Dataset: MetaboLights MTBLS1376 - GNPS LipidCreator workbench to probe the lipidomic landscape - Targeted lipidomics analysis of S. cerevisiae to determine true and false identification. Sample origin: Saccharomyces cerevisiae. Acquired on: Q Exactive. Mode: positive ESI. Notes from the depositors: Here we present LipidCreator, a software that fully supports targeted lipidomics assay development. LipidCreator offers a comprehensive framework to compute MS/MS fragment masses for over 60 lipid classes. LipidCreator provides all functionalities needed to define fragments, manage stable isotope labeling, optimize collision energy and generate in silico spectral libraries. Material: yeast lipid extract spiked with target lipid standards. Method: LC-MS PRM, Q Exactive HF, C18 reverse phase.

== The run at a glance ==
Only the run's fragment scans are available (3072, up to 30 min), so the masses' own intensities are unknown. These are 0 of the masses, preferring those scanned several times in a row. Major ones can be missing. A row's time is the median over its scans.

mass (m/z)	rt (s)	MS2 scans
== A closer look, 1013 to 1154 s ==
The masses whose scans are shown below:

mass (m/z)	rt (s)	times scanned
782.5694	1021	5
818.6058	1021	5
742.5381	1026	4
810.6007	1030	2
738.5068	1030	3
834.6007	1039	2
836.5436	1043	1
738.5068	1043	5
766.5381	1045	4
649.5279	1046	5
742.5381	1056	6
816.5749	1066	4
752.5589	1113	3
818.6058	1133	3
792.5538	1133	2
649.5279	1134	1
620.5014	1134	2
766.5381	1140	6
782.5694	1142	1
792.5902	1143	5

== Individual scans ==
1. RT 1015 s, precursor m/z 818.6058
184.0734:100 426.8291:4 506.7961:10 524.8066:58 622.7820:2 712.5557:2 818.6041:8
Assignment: [M+H]+ of PC O-40:7, C48H84NO7P (rule-based lipid annotation).

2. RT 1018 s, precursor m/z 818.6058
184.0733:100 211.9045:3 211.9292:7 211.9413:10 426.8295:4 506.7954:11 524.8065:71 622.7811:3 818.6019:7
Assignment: [M+H]+ of PC O-40:7, C48H84NO7P (rule-based lipid annotation).

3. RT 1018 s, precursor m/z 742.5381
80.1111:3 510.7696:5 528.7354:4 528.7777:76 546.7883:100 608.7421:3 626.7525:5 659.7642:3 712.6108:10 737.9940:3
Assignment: Best ion formula, uncertain: C41H77NO8P+. This spectrum alone may not be enough to confirm it. Much of the strong signal is not assigned to this ion.

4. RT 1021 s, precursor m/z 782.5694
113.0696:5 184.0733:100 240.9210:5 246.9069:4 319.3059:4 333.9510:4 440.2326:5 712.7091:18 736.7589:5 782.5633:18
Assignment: C44H81NO8P+; most likely C44H80NO8P as [M+H]+. No structure assigned. Confidence 0.99. Class: Glycerophospholipids.

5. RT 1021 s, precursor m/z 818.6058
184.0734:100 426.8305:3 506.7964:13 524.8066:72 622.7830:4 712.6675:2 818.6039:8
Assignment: Level 3: PC O-40:7 | C48H84NO7P | [M+H]+.

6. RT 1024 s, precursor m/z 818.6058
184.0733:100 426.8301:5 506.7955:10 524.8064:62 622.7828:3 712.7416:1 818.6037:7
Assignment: [M+H]+ of PC O-40:7, C48H84NO7P (rule-based lipid annotation). Sum composition; the individual chains are not resolved.

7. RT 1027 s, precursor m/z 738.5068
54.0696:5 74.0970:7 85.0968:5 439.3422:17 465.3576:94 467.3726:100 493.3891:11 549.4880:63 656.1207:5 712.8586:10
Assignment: Tentative formulas, best first: C41H73NO8P+ 0.86. If right, neutral C41H72NO8P, [M+H]+. If C41H73NO8P+: assigned ions: 549.4880 C35H65O4+, 493.3891 C30H53O5+, 467.3726 C28H51O5+, 465.3576 C28H49O5+, 439.3422 C26H47O5+, 74.0970 C4H12N+. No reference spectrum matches.

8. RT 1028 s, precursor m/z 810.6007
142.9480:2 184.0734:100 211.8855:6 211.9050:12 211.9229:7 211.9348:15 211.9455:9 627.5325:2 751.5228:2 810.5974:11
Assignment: phosphatidylcholine; PC 38:4; C46H84NO8P; [M+H]+.

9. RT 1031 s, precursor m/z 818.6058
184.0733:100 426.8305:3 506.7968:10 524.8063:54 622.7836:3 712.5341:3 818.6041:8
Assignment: ether phosphatidylcholine; PC O-40:7; C48H84NO7P; [M+H]+.

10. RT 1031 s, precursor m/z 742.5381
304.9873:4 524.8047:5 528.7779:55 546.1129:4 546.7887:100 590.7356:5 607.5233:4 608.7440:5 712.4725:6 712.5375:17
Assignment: Best ion formula, uncertain: C41H77NO8P+. This spectrum alone may not be enough to confirm it. Much of the strong signal is not assigned to this ion.

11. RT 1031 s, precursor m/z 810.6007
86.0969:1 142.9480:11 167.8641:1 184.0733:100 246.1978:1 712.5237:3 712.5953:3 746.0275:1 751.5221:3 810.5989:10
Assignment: PC 38:4, C46H84NO8P, [M+H]+; phosphatidylcholine by its class-specific fragments.

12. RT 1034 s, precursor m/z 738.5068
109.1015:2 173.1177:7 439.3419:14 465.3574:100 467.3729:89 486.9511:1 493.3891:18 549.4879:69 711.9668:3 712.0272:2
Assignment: Tentative formulas, best first: C41H73NO8P+ 0.89. If right, neutral C41H72NO8P, [M+H]+. If C41H73NO8P+: fragment formulas: 549.4879 C35H65O4+, 493.3891 C30H53O5+, 467.3729 C28H51O5+, 465.3574 C28H49O5+, 439.3419 C26H47O5+, 173.1177 C9H17O3+. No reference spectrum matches.

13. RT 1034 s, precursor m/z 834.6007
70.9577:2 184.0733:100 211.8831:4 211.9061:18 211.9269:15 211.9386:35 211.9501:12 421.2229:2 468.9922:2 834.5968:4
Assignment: phosphatidylcholine; PC 40:6; C48H84NO8P; [M+H]+.

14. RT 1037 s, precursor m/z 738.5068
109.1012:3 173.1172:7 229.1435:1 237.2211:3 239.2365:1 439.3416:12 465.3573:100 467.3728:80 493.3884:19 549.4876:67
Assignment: Level 4: C41H72NO8P | [M+H]+.
Assigned peaks:
549.4876 = C35H65O4+
493.3884 = C30H53O5+
467.3728 = C28H51O5+
465.3573 = C28H49O5+
439.3416 = C26H47O5+
173.1172 = C9H17O3+

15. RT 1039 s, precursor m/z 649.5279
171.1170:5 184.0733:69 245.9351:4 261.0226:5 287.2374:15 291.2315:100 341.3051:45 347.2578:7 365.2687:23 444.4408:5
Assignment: Fragments are those of a sphingomyelin. Mass fits SM 30:0;O2, C35H73N2O6P, as [M+H]+.
Assigned peaks:
444.4408 = C27H58NO3+
347.2578 = C22H35O3+
341.3051 = C21H41O3+
291.2315 = C19H31O2+
287.2374 = C20H31O+
171.1170 = C13H15+

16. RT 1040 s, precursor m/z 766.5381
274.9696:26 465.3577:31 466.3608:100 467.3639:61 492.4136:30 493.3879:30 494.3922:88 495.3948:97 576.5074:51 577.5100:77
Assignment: Best ion formula, uncertain: C43H77NO8P+.

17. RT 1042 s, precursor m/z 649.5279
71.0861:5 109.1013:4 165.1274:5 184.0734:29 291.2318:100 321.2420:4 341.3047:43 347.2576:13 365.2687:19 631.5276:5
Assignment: Tentative formulas, best first: C35H74N2O6P+ 0.17. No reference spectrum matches.

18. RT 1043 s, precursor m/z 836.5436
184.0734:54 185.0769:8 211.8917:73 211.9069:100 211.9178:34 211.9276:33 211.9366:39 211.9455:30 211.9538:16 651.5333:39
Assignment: Lipid: PS 40:6 (C46H78NO10P, [M+H]+).

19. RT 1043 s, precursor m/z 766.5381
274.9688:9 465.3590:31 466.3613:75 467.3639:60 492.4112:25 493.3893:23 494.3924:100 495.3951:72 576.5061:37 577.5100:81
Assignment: Best ion formula, uncertain: C43H77NO8P+. Confidence 0.74.
Assigned peaks:
495.3951 = C30H56O3P+
493.3893 = C30H53O5+
467.3639 = C28H52O3P+
465.3590 = C28H49O5+

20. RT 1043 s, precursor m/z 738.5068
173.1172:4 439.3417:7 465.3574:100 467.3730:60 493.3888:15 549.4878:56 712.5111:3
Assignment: Tentative formulas, best first: C41H73NO8P+ 0.89. If right, neutral C41H72NO8P, [M+H]+. If C41H73NO8P+: peaks explained: 549.4878 C35H65O4+, 493.3888 C30H53O5+, 467.3730 C28H51O5+, 465.3574 C28H49O5+, 439.3417 C26H47O5+, 173.1172 C9H17O3+. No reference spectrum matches.

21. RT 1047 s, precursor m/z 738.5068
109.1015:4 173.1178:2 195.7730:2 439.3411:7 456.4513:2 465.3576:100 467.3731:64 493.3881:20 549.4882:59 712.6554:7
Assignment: Tentative formulas, best first: C41H73NO8P+ 0.89. If right, neutral C41H72NO8P, [M+H]+. If C41H73NO8P+: peaks explained: 549.4882 C35H65O4+, 493.3881 C30H53O5+, 467.3731 C28H51O5+, 465.3576 C28H49O5+, 439.3411 C26H47O5+. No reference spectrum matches.

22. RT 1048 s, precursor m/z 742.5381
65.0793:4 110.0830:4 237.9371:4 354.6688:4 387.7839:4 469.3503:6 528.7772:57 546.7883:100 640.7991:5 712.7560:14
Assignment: Best ion formula, uncertain: C41H77NO8P+. This scan alone may not settle the call. Much of the strong signal is not assigned to this ion.

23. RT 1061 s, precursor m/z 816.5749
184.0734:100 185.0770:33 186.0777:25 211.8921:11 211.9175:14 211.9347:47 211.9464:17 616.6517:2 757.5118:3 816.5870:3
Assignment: Tentatively the lipid PC 36:3;O2 (C44H82NO10P, [M+H]+). Confidence 0.62.

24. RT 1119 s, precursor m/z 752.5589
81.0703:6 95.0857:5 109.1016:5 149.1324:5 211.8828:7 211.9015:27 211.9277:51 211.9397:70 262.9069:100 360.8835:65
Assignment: By mass alone: 149.1324 C11H17+, 95.0857 C7H11+, 81.0703 C6H9+. Formula: undetermined. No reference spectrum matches.

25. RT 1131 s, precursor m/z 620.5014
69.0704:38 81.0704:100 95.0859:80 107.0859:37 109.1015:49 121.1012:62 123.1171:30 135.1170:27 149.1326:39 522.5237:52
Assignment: C34H71NO6P+; most likely C34H70NO6P as [M+H]+. No structure assigned. Confidence 0.90. Class: Sphingolipids. This scan alone may not settle the call.
Assigned peaks:
522.5237 = C34H68NO2+ (loss of H3PO4)
149.1326 = C11H17+
135.1170 = C10H15+
123.1171 = C9H15+
121.1012 = C9H13+
109.1015 = C8H13+
107.0859 = C8H11+
95.0859 = C7H11+
81.0704 = C6H9+
69.0704 = C5H9+

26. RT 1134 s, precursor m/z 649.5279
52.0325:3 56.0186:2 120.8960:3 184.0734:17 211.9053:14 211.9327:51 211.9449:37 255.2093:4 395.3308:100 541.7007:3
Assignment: Best ion formula, uncertain: C35H74N2O6P+.

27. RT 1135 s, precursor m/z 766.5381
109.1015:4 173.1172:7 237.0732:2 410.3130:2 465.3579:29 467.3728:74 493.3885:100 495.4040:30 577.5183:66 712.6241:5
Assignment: Tentatively the lipid PE 38:4;O (C43H78NO9P, [M+H-H2O]+). This scan alone may not settle the call. Confidence 0.69.
Assigned peaks:
577.5183 = C37H69O4+
495.4040 = C30H55O5+
493.3885 = C30H53O5+
467.3728 = C28H51O5+
465.3579 = C28H49O5+
173.1172 = C9H17O3+

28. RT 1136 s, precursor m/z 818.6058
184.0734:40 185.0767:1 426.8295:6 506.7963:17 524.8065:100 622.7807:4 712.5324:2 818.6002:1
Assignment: Best ion formula, uncertain: C48H85NO7P+. This spectrum alone may not be enough to confirm it. Much of the strong signal is not assigned to this ion.

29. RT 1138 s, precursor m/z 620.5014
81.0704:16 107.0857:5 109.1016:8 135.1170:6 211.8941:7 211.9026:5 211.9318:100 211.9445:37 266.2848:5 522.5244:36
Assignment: Composition C34H71NO6P+; not identified further. This scan alone may not settle the call. Much of the strong signal is not assigned to this ion.

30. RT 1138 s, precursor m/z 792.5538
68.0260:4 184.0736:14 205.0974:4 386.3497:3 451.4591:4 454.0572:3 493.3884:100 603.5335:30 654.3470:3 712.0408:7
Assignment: Best ion formula, uncertain: C45H79NO8P+.
Assigned peaks:
603.5335 = C39H71O4+
493.3884 = C30H53O5+

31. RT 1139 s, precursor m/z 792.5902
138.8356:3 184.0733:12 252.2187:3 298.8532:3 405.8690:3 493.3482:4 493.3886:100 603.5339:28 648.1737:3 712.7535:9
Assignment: Best ion formula, uncertain: C46H83NO7P+. This ion alone may not settle the call.

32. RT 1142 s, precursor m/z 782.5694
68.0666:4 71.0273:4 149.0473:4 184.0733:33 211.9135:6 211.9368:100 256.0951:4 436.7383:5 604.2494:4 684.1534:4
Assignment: Best ion formula, uncertain: C44H81NO8P+. Much of the strong signal is not assigned to this ion.

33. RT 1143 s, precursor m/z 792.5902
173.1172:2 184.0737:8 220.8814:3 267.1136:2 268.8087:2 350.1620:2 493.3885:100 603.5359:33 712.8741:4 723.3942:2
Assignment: Best ion formula, uncertain: C46H83NO7P+. This scan alone may not settle the call.

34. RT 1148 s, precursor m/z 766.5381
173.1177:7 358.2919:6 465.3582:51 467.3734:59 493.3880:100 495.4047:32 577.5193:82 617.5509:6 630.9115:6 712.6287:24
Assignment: Tentatively the lipid PA 40:6 (C43H73O8P, [M+NH4]+). This scan alone may not settle the call. Confidence 0.69.
Assigned peaks:
617.5509 = C40H73O4+
577.5193 = C37H69O4+
495.4047 = C30H55O5+
493.3880 = C30H53O5+
467.3734 = C28H51O5+
465.3582 = C28H49O5+
173.1177 = C9H17O3+

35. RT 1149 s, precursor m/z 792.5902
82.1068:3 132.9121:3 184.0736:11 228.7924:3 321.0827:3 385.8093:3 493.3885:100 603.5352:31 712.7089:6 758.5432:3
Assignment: Best ion formula, uncertain: C46H83NO7P+. This scan alone may not settle the call.

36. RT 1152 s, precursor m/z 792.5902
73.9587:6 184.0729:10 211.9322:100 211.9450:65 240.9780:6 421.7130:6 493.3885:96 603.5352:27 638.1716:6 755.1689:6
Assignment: Best ion formula, uncertain: C46H83NO7P+. Much of the strong signal is not assigned to this ion.

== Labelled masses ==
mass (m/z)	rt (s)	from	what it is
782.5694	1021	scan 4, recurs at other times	probably C44H80NO8P [M+H]+ (perhaps background, or a peak's tail)
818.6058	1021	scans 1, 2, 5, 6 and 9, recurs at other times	PC O-40:7, C48H84NO7P [M+H]+ (perhaps background, or a peak's tail)
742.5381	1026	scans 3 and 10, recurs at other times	tentatively C41H77NO8P+ (the spectrum may be mixed) (perhaps background, or a peak's tail)
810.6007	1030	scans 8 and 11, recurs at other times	PC 38:4, C46H84NO8P [M+H]+ (perhaps background, or a peak's tail)
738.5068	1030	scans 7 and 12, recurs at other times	no label (perhaps background, or a peak's tail)
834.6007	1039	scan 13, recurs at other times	PC 40:6, C48H84NO8P [M+H]+ (perhaps background, or a peak's tail)
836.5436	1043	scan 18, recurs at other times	PS 40:6, C46H78NO10P [M+H]+ (perhaps background, or a peak's tail)
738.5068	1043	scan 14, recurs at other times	probably C41H72NO8P [M+H]+ (perhaps background, or a peak's tail)
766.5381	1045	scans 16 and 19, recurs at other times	tentatively C43H77NO8P+ (perhaps background, or a peak's tail)
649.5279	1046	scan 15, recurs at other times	SM 30:0;O2, C35H73N2O6P [M+H]+ (perhaps background, or a peak's tail)
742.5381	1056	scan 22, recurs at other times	tentatively C41H77NO8P+ (the spectrum may be mixed) (perhaps background, or a peak's tail)
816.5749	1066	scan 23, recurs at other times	tentatively PC 36:3;O2, C44H82NO10P [M+H]+ (perhaps background, or a peak's tail)
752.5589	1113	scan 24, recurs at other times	no label (perhaps background, or a peak's tail)
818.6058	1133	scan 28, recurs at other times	tentatively C48H85NO7P+ (the spectrum may be mixed) (perhaps background, or a peak's tail)
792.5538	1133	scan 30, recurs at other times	tentatively C45H79NO8P+ (perhaps background, or a peak's tail)
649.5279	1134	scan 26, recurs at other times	tentatively C35H74N2O6P+ (perhaps background, or a peak's tail)
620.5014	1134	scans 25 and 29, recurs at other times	probably C34H70NO6P [M+H]+ (perhaps background, or a peak's tail)
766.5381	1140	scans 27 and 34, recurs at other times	tentatively PE 38:4;O, C43H78NO9P [M+H-H2O]+ (perhaps background, or a peak's tail)
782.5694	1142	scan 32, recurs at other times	tentatively C44H81NO8P+ (the spectrum may be mixed) (perhaps background, or a peak's tail)
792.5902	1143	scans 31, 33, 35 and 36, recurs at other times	tentatively C46H83NO7P+ (perhaps background, or a peak's tail)